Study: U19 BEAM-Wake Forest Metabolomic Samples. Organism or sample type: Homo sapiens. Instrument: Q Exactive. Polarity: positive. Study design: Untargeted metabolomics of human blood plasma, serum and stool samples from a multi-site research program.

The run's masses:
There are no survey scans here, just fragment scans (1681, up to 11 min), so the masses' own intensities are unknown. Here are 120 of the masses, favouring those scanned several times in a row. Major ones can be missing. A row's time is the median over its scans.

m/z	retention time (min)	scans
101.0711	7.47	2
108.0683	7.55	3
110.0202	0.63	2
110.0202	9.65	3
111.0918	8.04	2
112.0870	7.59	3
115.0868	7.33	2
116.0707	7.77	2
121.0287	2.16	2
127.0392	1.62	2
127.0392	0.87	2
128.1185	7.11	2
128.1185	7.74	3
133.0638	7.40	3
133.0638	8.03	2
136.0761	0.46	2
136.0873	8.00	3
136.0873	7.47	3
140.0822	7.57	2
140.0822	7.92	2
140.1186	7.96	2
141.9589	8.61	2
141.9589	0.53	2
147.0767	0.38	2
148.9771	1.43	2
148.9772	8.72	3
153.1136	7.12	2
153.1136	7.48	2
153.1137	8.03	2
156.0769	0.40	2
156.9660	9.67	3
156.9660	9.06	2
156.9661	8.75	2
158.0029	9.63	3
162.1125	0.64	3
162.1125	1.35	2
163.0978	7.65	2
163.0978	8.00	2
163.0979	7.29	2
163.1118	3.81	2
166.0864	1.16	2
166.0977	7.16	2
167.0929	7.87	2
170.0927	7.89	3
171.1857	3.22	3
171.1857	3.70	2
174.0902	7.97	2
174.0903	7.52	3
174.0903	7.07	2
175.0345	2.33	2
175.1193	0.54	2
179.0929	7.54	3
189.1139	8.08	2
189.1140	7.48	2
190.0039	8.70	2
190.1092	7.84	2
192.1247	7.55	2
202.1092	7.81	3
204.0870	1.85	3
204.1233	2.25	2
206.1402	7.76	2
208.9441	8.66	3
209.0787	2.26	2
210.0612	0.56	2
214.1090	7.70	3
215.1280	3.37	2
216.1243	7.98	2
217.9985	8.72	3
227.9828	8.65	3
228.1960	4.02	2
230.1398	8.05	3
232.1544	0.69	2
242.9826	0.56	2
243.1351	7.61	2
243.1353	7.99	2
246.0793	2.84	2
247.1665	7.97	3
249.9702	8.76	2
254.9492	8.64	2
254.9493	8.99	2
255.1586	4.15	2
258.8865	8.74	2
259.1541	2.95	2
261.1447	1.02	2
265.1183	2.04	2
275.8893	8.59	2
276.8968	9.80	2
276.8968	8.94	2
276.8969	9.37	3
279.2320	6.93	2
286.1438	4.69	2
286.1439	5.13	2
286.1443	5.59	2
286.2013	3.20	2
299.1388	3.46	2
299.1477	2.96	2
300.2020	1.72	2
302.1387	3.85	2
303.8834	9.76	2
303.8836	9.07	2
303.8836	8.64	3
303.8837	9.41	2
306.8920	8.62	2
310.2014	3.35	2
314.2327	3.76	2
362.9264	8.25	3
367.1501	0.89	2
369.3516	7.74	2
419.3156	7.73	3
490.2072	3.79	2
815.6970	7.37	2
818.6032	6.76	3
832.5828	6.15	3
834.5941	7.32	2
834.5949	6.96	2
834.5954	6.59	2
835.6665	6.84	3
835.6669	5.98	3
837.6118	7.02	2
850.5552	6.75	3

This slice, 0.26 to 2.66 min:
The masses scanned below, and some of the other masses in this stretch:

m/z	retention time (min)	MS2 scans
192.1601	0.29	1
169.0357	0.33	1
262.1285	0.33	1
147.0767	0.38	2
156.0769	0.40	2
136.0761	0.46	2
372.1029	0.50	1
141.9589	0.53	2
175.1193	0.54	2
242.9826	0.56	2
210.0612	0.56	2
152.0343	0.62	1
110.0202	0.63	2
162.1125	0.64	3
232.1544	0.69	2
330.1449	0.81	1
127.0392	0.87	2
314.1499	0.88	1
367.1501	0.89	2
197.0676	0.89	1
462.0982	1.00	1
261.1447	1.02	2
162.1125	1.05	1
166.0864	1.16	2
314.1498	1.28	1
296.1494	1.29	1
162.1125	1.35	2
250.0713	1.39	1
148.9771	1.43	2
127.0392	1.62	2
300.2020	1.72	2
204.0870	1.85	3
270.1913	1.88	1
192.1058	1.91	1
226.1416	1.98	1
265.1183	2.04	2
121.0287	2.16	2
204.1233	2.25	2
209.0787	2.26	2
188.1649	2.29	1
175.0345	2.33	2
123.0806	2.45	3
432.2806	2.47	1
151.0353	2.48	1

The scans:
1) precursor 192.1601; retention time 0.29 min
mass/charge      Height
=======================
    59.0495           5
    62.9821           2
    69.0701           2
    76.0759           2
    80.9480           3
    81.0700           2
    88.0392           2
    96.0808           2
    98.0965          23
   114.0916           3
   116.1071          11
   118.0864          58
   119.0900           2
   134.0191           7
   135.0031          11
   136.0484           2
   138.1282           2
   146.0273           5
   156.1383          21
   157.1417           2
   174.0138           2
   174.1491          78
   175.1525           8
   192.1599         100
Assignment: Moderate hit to Triisopropanolamine, CC(O)CN(CC(C)O)CC(C)O; C9H21NO3 as [M+H]+. The formula is firmer than the structure.
Annotated peaks: 192.1599 C9H22NO3+ (precursor); 174.1491 C9H20NO2+ (H2O lost); 156.1383 C9H18NO+ (2 H2O lost); 138.1282 C9H16N+ (3 H2O lost); 116.1071 C6H14NO+ (C3H8O2 lost); 114.0916 C6H12NO+; 98.0965 C6H12N+; 96.0808 C6H10N+; 81.0700 C6H9+; 59.0495 C3H7O+

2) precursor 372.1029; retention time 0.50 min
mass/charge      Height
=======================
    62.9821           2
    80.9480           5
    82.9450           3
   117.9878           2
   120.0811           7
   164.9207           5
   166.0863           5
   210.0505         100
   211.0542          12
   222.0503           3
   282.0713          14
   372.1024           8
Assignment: Mass differences fit C6H10O5 to 210.0505. Fragments with one fitting formula: 120.0811 C8H10N+.

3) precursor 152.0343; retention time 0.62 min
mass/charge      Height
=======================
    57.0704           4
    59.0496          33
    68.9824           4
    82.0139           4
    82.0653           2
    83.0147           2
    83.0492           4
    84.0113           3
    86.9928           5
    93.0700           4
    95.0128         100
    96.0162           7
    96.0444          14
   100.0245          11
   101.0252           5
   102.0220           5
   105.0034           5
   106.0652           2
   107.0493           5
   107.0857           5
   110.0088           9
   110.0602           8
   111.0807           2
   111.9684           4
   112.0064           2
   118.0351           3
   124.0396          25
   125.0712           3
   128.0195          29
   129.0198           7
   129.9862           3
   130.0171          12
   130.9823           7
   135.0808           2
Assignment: Tentatively N-(2-furoyl)glycine, O=C(O)CNC(=O)c1ccco1 or a related isomer (C7H7NO4, [M+H-H2O]+).
Annotated peaks: 124.0396 C6H6NO2+ (CO lost); 96.0444 C5H6NO+ (C2O2 lost); 95.0128 C5H3O2+ (C2H3NO lost)
Candidates for C7H7NO4 [M+H-H2O]+, with the chance of each: N-(2-furoyl)glycine, O=C(O)CNC(=O)c1ccco1 (46%); something else (54%)

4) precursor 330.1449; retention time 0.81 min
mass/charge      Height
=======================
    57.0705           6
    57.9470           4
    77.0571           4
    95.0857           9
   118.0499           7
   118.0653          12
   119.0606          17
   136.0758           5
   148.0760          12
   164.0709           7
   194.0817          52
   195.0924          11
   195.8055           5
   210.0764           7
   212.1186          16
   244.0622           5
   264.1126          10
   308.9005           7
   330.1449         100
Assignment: Best ion formula, uncertain: C17H20N3O4+.
Annotated peaks: 330.1449 C17H20N3O4+ (precursor); 264.1126 C16H14N3O+; 212.1186 C13H14N3+; 210.0764 C10H12NO4+; 195.0924 C13H11N2+; 194.0817 C10H12NO3+; 164.0709 C9H10NO2+; 148.0760 C9H10NO+; 136.0758 C8H10NO+; 119.0606 C7H7N2+; 118.0653 C8H8N+; 118.0499 C4H8NO3+; 95.0857 C7H11+; 57.0705 C4H9+

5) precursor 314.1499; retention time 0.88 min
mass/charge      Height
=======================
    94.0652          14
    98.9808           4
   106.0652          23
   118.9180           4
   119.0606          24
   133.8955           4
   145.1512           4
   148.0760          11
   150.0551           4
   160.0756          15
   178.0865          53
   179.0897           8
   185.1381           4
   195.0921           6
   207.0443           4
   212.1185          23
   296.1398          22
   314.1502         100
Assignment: Ion C17H20N3O3+, likely [M+H]+ of C17H19N3O3; structure open.
Annotated peaks: 314.1502 C17H20N3O3+ (precursor); 296.1398 C17H18N3O2+ (H2O lost); 212.1185 C13H14N3+; 195.0921 C13H11N2+; 178.0865 C10H12NO2+; 160.0756 C10H10NO+; 150.0551 C8H8NO2+; 148.0760 C9H10NO+; 119.0606 C7H7N2+; 106.0652 C7H8N+; 94.0652 C6H8N+

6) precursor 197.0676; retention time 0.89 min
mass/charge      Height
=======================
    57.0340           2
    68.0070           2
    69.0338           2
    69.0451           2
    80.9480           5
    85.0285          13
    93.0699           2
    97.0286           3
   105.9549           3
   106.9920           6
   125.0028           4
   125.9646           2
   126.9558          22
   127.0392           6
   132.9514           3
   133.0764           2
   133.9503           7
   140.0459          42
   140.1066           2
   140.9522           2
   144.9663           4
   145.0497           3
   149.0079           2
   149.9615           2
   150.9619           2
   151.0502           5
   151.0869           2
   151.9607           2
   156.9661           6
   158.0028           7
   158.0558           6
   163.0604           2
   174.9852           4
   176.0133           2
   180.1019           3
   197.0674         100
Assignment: Ion C7H9N4O3+, likely [M+H]+ of C7H8N4O3; structure open. Class: Imidazopyrimidines.
Annotated peaks: 197.0674 C7H9N4O3+ (precursor); 158.0558 C5H8N3O3+ (C2HN lost); 140.0459 C5H6N3O2+ (C2H3NO lost); 97.0286 C5H5O2+; 85.0285 C4H5O2+; 69.0451 C3H5N2+; 69.0338 C4H5O+; 57.0340 C3H5O+
Candidates for C7H8N4O3 [M+H]+, with the chance of each: 1,7-dimethyluric acid, Cn1c(=O)[nH]c2[nH]c(=O)n(C)c2c1=O (38%); 1,3-dimethyluric acid, Cn1c(=O)c2[nH]c(=O)[nH]c2n(C)c1=O (5%); 1,9-dimethyluric acid, Cn1c(=O)[nH]c2c([nH]c(=O)n2C)c1=O (4%); something else (53%)

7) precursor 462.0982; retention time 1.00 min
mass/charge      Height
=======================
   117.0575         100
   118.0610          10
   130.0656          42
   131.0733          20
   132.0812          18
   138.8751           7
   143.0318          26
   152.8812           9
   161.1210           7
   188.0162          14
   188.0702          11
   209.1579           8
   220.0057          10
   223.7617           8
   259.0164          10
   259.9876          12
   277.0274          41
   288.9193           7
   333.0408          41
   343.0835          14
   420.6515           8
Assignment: Fragments with one fitting formula: 132.0812 C9H10N+, 130.0656 C9H8N+. Possible markers: 130.0656 (indole methylene).

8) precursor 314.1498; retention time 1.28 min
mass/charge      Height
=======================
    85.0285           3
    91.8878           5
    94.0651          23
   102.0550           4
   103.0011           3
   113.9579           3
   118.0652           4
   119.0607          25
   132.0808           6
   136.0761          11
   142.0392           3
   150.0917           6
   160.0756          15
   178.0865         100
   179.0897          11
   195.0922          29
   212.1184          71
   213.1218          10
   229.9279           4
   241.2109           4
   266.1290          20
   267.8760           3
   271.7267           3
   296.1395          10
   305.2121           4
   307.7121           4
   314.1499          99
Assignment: Best ion formula, uncertain: C17H20N3O3+.
Annotated peaks: 314.1499 C17H20N3O3+ (precursor); 296.1395 C17H18N3O2+ (H2O lost); 266.1290 C16H16N3O+ (CH4O2 lost); 212.1184 C13H14N3+; 195.0922 C13H11N2+; 178.0865 C10H12NO2+; 160.0756 C10H10NO+; 150.0917 C9H12NO+; 136.0761 C8H10NO+; 132.0808 C9H10N+; 119.0607 C7H7N2+; 102.0550 C4H8NO2+; 94.0651 C6H8N+

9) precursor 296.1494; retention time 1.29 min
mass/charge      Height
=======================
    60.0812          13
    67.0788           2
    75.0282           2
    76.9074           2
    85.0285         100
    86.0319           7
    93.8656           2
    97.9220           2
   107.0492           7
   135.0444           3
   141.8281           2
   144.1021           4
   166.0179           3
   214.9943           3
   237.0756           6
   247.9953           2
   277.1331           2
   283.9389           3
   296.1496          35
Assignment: The ion is C15H22NO5+.
Annotated peaks: 296.1496 C15H22NO5+ (precursor); 237.0756 C12H13O5+ (C3H9N lost); 107.0492 C7H7O+; 85.0285 C4H5O2+; 60.0812 C3H10N+
Candidates for C15H21NO5 [M+H]+, with the chance of each: 4-hydroxyphenylacetoylcarnitine, C[N+](C)(C)CC(CC(=O)[O-])OC(=O)Cc1ccc(O)cc1 (28%); C[N+](C)(C)CC(CC(=O)[O-])OC(=O)Cc1cccc(O)c1 (in silico) (3%); something else (69%)

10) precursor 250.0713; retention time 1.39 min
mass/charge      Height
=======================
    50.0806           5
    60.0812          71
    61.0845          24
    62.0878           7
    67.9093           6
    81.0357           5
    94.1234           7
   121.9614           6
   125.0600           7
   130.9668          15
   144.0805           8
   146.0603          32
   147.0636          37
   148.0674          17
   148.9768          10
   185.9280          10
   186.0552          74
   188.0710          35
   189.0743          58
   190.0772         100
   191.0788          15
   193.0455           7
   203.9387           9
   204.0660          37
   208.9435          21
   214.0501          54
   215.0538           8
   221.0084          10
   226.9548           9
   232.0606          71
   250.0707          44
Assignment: The ion is C12H12NO5+. This scan alone may not settle the call.

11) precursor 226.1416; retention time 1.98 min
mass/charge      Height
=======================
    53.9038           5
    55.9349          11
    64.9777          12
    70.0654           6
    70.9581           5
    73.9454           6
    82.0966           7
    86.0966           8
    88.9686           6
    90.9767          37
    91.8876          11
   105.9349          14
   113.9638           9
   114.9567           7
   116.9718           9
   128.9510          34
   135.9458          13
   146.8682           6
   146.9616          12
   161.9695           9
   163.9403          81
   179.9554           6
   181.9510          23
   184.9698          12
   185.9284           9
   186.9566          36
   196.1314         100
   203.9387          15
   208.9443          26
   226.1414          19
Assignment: Mass differences fit CH2O to 196.1314. Fragments with one fitting formula: 86.0966 C5H12N+, 70.0654 C4H8N+.

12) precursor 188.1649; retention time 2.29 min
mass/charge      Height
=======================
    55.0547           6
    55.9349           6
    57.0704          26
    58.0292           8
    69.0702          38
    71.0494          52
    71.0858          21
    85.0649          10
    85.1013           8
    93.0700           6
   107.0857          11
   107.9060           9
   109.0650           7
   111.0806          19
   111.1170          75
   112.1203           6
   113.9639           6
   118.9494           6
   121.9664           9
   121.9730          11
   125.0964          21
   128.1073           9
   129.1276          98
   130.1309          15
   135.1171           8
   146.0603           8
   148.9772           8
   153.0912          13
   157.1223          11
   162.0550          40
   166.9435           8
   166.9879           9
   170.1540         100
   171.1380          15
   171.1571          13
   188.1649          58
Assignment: The ion is C10H22NO2+.
Annotated peaks: 188.1649 C10H22NO2+ (precursor); 171.1380 C10H19O2+ (NH3 lost); 170.1540 C10H20NO+ (H2O lost); 157.1223 C9H17O2+ (CH5N lost); 135.1171 C10H15+ (2 H2O + NH3 lost); 129.1276 C8H17O+ (C2H5NO lost); 128.1073 C7H14NO+ (C3H8O lost); 125.0964 C8H13O+; 111.1170 C8H15+ (C2H7NO2 lost); 111.0806 C7H11O+; 107.0857 C8H11+; 93.0700 C7H9+; 85.1013 C6H13+; 85.0649 C5H9O+; 71.0858 C5H11+; 71.0494 C4H7O+; 69.0702 C5H9+; 58.0292 C2H4NO+; 57.0704 C4H9+; 55.0547 C4H7+

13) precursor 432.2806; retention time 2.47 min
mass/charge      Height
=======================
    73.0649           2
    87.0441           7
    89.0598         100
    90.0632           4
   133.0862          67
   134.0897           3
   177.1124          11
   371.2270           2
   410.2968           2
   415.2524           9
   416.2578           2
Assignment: [M+NH4]+ of C18H38O10, probably Nonaethylene glycol, OCCOCCOCCOCCOCCOCCOCCOCCOCCO.
Annotated peaks: 177.1124 C8H17O4+; 133.0862 C6H13O3+; 89.0598 C4H9O2+; 87.0441 C4H7O2+
Candidates for C18H38O10 [M+NH4]+, with the chance of each: Nonaethylene glycol, OCCOCCOCCOCCOCCOCCOCCOCCOCCO (87%); something else (13%)

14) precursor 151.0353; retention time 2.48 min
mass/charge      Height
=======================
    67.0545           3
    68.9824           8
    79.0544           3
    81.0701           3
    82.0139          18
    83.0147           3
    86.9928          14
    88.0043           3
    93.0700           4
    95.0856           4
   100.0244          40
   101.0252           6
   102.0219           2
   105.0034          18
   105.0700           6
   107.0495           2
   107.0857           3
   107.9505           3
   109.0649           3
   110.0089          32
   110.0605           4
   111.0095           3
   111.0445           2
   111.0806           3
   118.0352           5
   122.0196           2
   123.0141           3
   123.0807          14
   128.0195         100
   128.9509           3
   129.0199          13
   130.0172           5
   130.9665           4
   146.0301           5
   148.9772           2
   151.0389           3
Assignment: Reads as magnesium adduct ion (MgC5H7N2O2+).

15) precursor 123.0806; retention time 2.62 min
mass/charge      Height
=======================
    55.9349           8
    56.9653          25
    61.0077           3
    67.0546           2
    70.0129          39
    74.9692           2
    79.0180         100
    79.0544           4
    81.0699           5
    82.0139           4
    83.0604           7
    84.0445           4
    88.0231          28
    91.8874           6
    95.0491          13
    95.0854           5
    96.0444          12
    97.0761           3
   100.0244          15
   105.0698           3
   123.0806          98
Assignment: The ion is C8H11O+. May be an in-source fragment.

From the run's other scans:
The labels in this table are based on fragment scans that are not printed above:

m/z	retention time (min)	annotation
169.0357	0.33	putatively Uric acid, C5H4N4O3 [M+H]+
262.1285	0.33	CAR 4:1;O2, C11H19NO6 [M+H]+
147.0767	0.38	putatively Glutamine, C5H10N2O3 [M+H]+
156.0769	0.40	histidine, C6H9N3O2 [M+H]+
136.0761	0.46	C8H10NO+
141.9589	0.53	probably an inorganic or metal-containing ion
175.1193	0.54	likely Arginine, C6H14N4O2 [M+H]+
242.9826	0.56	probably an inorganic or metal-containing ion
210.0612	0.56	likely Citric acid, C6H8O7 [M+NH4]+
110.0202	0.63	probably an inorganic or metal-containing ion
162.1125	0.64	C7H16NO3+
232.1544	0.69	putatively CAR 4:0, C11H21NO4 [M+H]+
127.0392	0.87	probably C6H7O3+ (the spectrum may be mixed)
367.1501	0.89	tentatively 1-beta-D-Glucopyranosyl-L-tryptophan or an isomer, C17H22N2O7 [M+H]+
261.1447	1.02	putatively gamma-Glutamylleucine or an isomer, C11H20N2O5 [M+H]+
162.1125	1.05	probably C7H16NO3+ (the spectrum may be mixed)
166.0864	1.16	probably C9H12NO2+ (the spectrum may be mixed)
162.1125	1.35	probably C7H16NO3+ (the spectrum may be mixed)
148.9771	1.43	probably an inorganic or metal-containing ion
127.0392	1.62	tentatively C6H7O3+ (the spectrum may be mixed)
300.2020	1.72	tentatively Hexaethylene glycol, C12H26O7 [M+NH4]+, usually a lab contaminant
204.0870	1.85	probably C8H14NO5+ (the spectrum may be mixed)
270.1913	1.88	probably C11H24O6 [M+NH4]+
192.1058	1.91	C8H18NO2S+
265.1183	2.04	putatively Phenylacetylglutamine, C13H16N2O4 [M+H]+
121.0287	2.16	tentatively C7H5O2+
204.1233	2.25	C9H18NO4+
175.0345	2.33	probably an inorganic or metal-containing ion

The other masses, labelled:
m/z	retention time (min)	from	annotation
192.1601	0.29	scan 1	tentatively Triisopropanolamine or an isomer, C9H21NO3 [M+H]+, usually a lab contaminant
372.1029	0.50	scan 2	unlabelled
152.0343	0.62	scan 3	tentatively N-(2-furoyl)glycine or an isomer, C7H7NO4 [M+H-H2O]+
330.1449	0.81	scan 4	tentatively C17H20N3O4+
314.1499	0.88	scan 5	probably C17H19N3O3 [M+H]+
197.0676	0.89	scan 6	probably C7H8N4O3 [M+H]+
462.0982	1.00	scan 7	unlabelled
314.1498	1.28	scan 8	tentatively C17H20N3O3+
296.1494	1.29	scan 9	C15H22NO5+
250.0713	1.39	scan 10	probably C12H12NO5+
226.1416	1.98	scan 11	unlabelled
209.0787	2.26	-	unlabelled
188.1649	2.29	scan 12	C10H22NO2+
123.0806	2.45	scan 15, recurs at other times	probably C8H11O+ (perhaps background, or a peak's tail)
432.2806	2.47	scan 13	likely Nonaethylene glycol, C18H38O10 [M+NH4]+, usually a lab contaminant
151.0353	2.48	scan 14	probably a magnesium adduct ion